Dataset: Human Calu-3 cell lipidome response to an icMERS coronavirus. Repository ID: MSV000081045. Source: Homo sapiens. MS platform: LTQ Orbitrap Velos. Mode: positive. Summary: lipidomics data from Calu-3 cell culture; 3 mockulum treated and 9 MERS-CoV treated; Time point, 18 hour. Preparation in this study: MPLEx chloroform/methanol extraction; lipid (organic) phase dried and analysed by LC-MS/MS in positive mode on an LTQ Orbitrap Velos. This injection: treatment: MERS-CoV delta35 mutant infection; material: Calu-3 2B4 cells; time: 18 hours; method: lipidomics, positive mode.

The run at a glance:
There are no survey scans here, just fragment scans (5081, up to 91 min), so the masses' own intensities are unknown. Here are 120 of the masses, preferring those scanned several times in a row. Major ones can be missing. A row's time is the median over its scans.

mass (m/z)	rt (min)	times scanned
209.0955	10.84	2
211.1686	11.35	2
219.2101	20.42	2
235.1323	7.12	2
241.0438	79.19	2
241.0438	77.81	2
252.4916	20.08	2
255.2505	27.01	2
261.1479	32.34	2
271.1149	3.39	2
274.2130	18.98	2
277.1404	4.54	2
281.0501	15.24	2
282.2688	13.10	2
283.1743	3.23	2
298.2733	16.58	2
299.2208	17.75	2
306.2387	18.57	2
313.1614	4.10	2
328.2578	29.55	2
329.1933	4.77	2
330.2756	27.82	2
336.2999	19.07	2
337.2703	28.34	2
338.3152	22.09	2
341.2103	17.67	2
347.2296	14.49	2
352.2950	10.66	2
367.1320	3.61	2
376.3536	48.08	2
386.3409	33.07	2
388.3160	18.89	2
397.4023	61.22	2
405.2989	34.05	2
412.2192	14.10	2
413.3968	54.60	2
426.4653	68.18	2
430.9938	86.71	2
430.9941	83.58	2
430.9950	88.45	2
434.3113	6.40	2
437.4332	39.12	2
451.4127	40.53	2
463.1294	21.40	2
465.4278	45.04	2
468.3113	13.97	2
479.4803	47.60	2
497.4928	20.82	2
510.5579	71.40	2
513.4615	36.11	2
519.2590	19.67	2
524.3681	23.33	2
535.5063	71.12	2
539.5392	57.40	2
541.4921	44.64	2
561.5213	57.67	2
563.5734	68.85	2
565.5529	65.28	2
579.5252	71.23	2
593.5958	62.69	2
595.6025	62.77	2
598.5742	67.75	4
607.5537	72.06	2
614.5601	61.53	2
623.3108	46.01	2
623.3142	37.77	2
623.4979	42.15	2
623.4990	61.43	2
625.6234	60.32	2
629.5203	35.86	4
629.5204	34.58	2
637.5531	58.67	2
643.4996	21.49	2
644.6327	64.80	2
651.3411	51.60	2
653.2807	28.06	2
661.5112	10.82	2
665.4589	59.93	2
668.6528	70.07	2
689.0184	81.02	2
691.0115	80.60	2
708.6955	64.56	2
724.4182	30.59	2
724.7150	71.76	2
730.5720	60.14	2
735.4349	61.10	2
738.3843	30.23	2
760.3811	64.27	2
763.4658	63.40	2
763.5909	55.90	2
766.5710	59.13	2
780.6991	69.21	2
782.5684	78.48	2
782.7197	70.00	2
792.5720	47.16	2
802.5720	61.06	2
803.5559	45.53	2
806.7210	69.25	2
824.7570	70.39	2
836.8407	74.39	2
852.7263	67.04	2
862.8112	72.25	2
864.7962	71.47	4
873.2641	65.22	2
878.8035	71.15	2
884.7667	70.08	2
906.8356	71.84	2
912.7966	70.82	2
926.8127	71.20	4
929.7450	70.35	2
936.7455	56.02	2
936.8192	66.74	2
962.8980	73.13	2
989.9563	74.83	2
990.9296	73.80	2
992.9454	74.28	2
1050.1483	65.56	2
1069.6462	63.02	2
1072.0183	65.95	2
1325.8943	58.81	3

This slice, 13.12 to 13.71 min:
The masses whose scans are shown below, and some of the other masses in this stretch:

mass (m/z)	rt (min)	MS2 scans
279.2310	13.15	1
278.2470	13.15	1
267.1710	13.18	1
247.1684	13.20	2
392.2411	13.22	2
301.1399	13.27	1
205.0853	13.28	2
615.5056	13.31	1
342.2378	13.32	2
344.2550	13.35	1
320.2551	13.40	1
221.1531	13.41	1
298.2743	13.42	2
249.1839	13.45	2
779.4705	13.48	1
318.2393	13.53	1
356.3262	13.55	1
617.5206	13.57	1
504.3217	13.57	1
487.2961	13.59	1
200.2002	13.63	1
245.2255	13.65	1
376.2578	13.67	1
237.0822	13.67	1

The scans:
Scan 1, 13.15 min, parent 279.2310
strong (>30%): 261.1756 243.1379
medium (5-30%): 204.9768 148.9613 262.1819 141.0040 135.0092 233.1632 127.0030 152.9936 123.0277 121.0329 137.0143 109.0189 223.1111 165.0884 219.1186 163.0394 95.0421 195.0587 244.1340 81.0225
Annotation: Best ion formula, uncertain: C18H31O2+. Some main peaks are unassigned, so the spectrum may be mixed.

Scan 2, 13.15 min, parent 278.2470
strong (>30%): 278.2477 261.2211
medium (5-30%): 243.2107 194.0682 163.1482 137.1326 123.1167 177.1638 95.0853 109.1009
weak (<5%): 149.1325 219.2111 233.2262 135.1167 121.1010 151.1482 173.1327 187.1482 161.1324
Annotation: The ion is C18H32NO+.
Fragment ions:
  278.2477: C18H32NO+ (precursor)
  261.2211: C18H29O+ (loss of NH3)
  243.2107: C18H27+ (loss of H2O + NH3)
  233.2262: C17H29+ (loss of CH3NO)
  219.2111: C16H27+ (loss of C2H5NO)
  177.1638: C13H21+
  163.1482: C12H19+
  161.1324: C12H17+
  151.1482: C11H19+
  149.1325: C11H17+
  137.1326: C10H17+
  135.1167: C10H15+
  123.1167: C9H15+
  121.1010: C9H13+
  109.1009: C8H13+
  95.0853: C7H11+

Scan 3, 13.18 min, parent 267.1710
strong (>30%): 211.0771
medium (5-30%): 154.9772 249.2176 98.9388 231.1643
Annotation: The ion is C12H28O4P+. A better scan would help confirm this. Some main peaks are unassigned, so the spectrum may be mixed.

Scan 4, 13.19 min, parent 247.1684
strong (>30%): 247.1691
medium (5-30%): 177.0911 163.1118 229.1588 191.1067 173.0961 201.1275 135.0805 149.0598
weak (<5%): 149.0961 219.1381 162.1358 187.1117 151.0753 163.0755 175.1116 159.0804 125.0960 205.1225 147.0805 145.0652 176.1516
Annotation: Ion C16H23O2+, likely [M+H]+ of C16H22O2; structure open.
Fragment ions:
  247.1691: C16H23O2+ (precursor)
  229.1588: C16H21O+ (loss of H2O)
  219.1381: C14H19O2+ (loss of C2H4)
  205.1225: C13H17O2+ (loss of C3H6)
  201.1275: C14H17O+ (loss of C2H6O)
  191.1067: C12H15O2+ (loss of C4H8)
  187.1117: C13H15O+ (loss of C3H8O)
  177.0911: C11H13O2+ (loss of C5H10)
  175.1116: C12H15O+ (loss of C4H8O)
  173.0961: C12H13O+ (loss of C4H10O)
  163.1118: C11H15O+ (loss of C5H8O)
  163.0755: C10H11O2+ (loss of C6H12)
  159.0804: C11H11O+ (loss of C5H12O)
  151.0753: C9H11O2+ (loss of C7H12)
  149.0961: C10H13O+ (loss of C6H10O)
  149.0598: C9H9O2+ (loss of C7H14)
  147.0805: C10H11O+
  145.0652: C10H9O+
  135.0805: C9H11O+
  125.0960: C8H13O+

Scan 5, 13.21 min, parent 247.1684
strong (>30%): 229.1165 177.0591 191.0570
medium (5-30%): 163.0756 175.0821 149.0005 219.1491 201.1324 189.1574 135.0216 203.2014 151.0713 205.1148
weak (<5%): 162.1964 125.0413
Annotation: Best ion formula, uncertain: C16H23O2+. Some main peaks are unassigned, so the spectrum may be mixed.

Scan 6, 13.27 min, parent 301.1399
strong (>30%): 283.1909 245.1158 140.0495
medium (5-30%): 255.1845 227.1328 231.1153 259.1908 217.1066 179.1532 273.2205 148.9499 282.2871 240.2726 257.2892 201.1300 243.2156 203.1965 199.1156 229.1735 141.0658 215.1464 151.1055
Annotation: Best ion formula, uncertain: C16H22NaO4+. Some main peaks are unassigned, so the spectrum may be mixed.

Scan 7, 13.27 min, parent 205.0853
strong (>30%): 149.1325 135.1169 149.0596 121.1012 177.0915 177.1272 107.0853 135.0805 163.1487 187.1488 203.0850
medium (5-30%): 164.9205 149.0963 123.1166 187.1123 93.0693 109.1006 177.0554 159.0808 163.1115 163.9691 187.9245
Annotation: Best ion formula, uncertain: C12H13O3+.

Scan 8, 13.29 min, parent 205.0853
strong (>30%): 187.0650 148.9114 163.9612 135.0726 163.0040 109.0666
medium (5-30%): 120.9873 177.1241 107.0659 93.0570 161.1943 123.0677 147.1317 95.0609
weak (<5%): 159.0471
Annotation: The ion is C12H13O3+. A better scan would help confirm this. Some main peaks are unassigned, so the spectrum may be mixed.

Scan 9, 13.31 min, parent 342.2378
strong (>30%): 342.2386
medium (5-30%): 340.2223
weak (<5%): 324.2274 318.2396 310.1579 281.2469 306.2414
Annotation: Level 4: C17H31N3O4 | [M+H]+.
Fragment ions:
  342.2386: C17H32N3O4+ (precursor)
  324.2274: C17H30N3O3+ (loss of H2O)

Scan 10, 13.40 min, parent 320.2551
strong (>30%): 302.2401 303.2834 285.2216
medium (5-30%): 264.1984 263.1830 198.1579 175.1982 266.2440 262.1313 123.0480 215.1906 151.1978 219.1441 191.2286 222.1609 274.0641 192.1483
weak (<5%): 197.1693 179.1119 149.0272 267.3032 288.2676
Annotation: The ion is C18H35NNaO2+. Another ion of the same compound would help confirm this.

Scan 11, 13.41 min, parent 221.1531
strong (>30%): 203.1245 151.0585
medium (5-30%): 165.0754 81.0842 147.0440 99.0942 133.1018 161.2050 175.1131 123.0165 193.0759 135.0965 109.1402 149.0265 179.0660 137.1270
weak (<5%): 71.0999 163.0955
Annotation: The ion is C14H21O2+. A better scan would help confirm this. Some main peaks are unassigned, so the spectrum may be mixed.

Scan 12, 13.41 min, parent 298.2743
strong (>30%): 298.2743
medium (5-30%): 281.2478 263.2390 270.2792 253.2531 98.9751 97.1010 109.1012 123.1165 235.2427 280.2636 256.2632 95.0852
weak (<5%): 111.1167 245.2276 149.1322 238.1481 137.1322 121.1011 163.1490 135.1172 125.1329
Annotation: Best ion formula, uncertain: C18H36NO2+.
Fragment ions:
  298.2743: C18H36NO2+ (precursor)
  281.2478: C18H33O2+ (loss of NH3)
  280.2636: C18H34NO+ (loss of H2O)
  270.2792: C17H36NO+ (loss of CO)
  256.2632: C16H34NO+ (loss of C2H2O)
  253.2531: C17H33O+ (loss of CH3NO)
  235.2427: C17H31+ (loss of CH5NO2)
  163.1490: C12H19+
  149.1322: C11H17+
  137.1322: C10H17+
  135.1172: C10H15+
  125.1329: C9H17+
  123.1165: C9H15+
  121.1011: C9H13+
  111.1167: C8H15+
  109.1012: C8H13+
  97.1010: C7H13+
  95.0852: C7H11+

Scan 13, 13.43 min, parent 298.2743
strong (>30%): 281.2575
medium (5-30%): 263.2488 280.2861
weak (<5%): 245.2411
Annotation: Best ion formula, uncertain: C18H36NO2+. A better scan would help confirm this. Some main peaks are unassigned, so the spectrum may be mixed.

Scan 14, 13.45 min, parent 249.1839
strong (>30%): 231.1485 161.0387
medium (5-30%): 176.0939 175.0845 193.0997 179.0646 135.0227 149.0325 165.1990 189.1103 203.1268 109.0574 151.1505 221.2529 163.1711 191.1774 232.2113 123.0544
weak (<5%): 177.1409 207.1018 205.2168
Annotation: The ion is C16H25O2+. A better scan would help confirm this. Some main peaks are unassigned, so the spectrum may be mixed.

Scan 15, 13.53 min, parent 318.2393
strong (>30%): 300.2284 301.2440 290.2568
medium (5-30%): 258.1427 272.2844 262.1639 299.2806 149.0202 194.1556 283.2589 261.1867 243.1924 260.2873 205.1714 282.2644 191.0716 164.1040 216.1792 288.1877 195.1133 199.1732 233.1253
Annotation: The ion is C18H33NNaO2+. Another ion of the same compound would help confirm this.

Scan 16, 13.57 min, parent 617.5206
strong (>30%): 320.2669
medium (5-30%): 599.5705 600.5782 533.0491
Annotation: Best ion formula, uncertain: C36H70N2NaO4+. Another ion of the same compound would help confirm this.

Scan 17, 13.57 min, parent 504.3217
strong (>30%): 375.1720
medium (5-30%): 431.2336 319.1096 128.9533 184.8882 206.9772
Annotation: Ion C29H47NO4P+, likely [M+NH4]+ of C29H43O4P; structure open.
Fragment ions:
  431.2336: C25H36O4P+ (loss of C4H11N)
  375.1720: C21H28O4P+
  319.1096: C17H20O4P+
Ranked candidates for C29H43O4P [M+NH4]+:
  CC(C)(C)c1cc2c(c(C(C)(C)C)c1)OP(=O)(O)Oc1c(cc(C(C)(C)C)cc1C(C)(C)C)C2: 0.36
  not listed: 0.64

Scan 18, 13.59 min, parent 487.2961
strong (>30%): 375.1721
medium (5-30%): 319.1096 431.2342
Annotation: [M+H]+ of C29H43O4P; best candidate, uncertain: CC(C)(C)c1cc2c(c(C(C)(C)C)c1)OP(=O)(O)Oc1c(cc(C(C)(C)C)cc1C(C)(C)C)C2. Likely class: Organic phosphoric acids and derivatives.
Fragment ions:
  431.2342: C25H36O4P+ (loss of C4H8)
  375.1721: C21H28O4P+
  319.1096: C17H20O4P+
Ranked candidates for C29H43O4P [M+H]+:
  CC(C)(C)c1cc2c(c(C(C)(C)C)c1)OP(=O)(O)Oc1c(cc(C(C)(C)C)cc1C(C)(C)C)C2: 0.53
  CC(C)(C)c1ccc2c(C(C)(C)C)c1Cc1c(C(C)(C)C)ccc(c1C(C)(C)C)OP(=O)(O)O2: 0.04
  COP1(=O)Oc2c(cc(C(C)(C)C)cc2C(C)(C)C)-c2cc(C(C)(C)C)cc(C(C)(C)C)c2O1: 0.04
  CC(C)(C)c1cc2c(c(C(C)(C)C)c1)Cc1c(cc(C(C)(C)C)cc1C(C)(C)C)OP(=O)(O)O2: 0.04
  not listed: 0.35

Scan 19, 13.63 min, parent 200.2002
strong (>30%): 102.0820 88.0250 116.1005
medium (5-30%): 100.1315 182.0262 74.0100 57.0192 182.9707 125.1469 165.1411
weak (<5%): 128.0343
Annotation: Best ion formula, uncertain: C12H26NO+. Some main peaks are unassigned, so the spectrum may be mixed.

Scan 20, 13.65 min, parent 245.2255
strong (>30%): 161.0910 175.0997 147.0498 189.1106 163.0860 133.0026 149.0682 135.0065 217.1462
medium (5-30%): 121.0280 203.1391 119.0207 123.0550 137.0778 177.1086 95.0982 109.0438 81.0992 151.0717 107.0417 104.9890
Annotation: The ion is C18H29+. A better scan would help confirm this. Some main peaks are unassigned, so the spectrum may be mixed.

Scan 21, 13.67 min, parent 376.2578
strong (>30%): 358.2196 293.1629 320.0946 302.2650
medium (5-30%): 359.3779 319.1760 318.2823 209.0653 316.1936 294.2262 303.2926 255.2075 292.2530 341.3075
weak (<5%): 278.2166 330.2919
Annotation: The ion is C21H34N3O3+. A better scan would help confirm this.

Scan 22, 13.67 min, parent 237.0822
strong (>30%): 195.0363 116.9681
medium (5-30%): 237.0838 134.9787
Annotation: Reads as inorganic or metal-containing ion.

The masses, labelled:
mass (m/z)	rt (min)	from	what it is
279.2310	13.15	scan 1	tentatively C18H31O2+ (the spectrum may be mixed)
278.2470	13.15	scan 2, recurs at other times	C18H32NO+ (perhaps background, or a peak's tail)
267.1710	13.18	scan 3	probably C12H28O4P+ (the spectrum may be mixed)
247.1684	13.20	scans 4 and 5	probably C16H22O2 [M+H]+
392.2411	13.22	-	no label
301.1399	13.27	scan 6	tentatively C16H22NaO4+ (the spectrum may be mixed)
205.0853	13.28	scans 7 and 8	tentatively C12H13O3+
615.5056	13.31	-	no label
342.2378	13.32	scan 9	probably C17H31N3O4 [M+H]+
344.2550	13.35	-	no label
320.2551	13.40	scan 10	probably C18H35NNaO2+
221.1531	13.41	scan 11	probably C14H21O2+ (the spectrum may be mixed)
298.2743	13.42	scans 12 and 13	tentatively C18H36NO2+
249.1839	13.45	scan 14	probably C16H25O2+ (the spectrum may be mixed)
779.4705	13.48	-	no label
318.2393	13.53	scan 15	probably C18H33NNaO2+
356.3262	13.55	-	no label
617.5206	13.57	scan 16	tentatively C36H70N2NaO4+
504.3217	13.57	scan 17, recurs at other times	probably C29H43O4P [M+NH4]+ (perhaps background, or a peak's tail)
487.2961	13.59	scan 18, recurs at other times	tentatively CC(C)(C)c1cc2c(c(C(C)(C)C)c1)OP(=O)(O)Oc1c(cc(C(C)(C)C)cc1C(C)(C)C)C2, C29H43O4P [M+H]+, usually a lab contaminant (perhaps background, or a peak's tail)
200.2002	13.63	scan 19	tentatively C12H26NO+ (the spectrum may be mixed)
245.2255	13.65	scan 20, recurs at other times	probably C18H29+ (the spectrum may be mixed) (perhaps background, or a peak's tail)
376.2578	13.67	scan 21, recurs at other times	probably C21H34N3O3+ (perhaps background, or a peak's tail)
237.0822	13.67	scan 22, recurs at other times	probably an inorganic or metal-containing ion (perhaps background, or a peak's tail)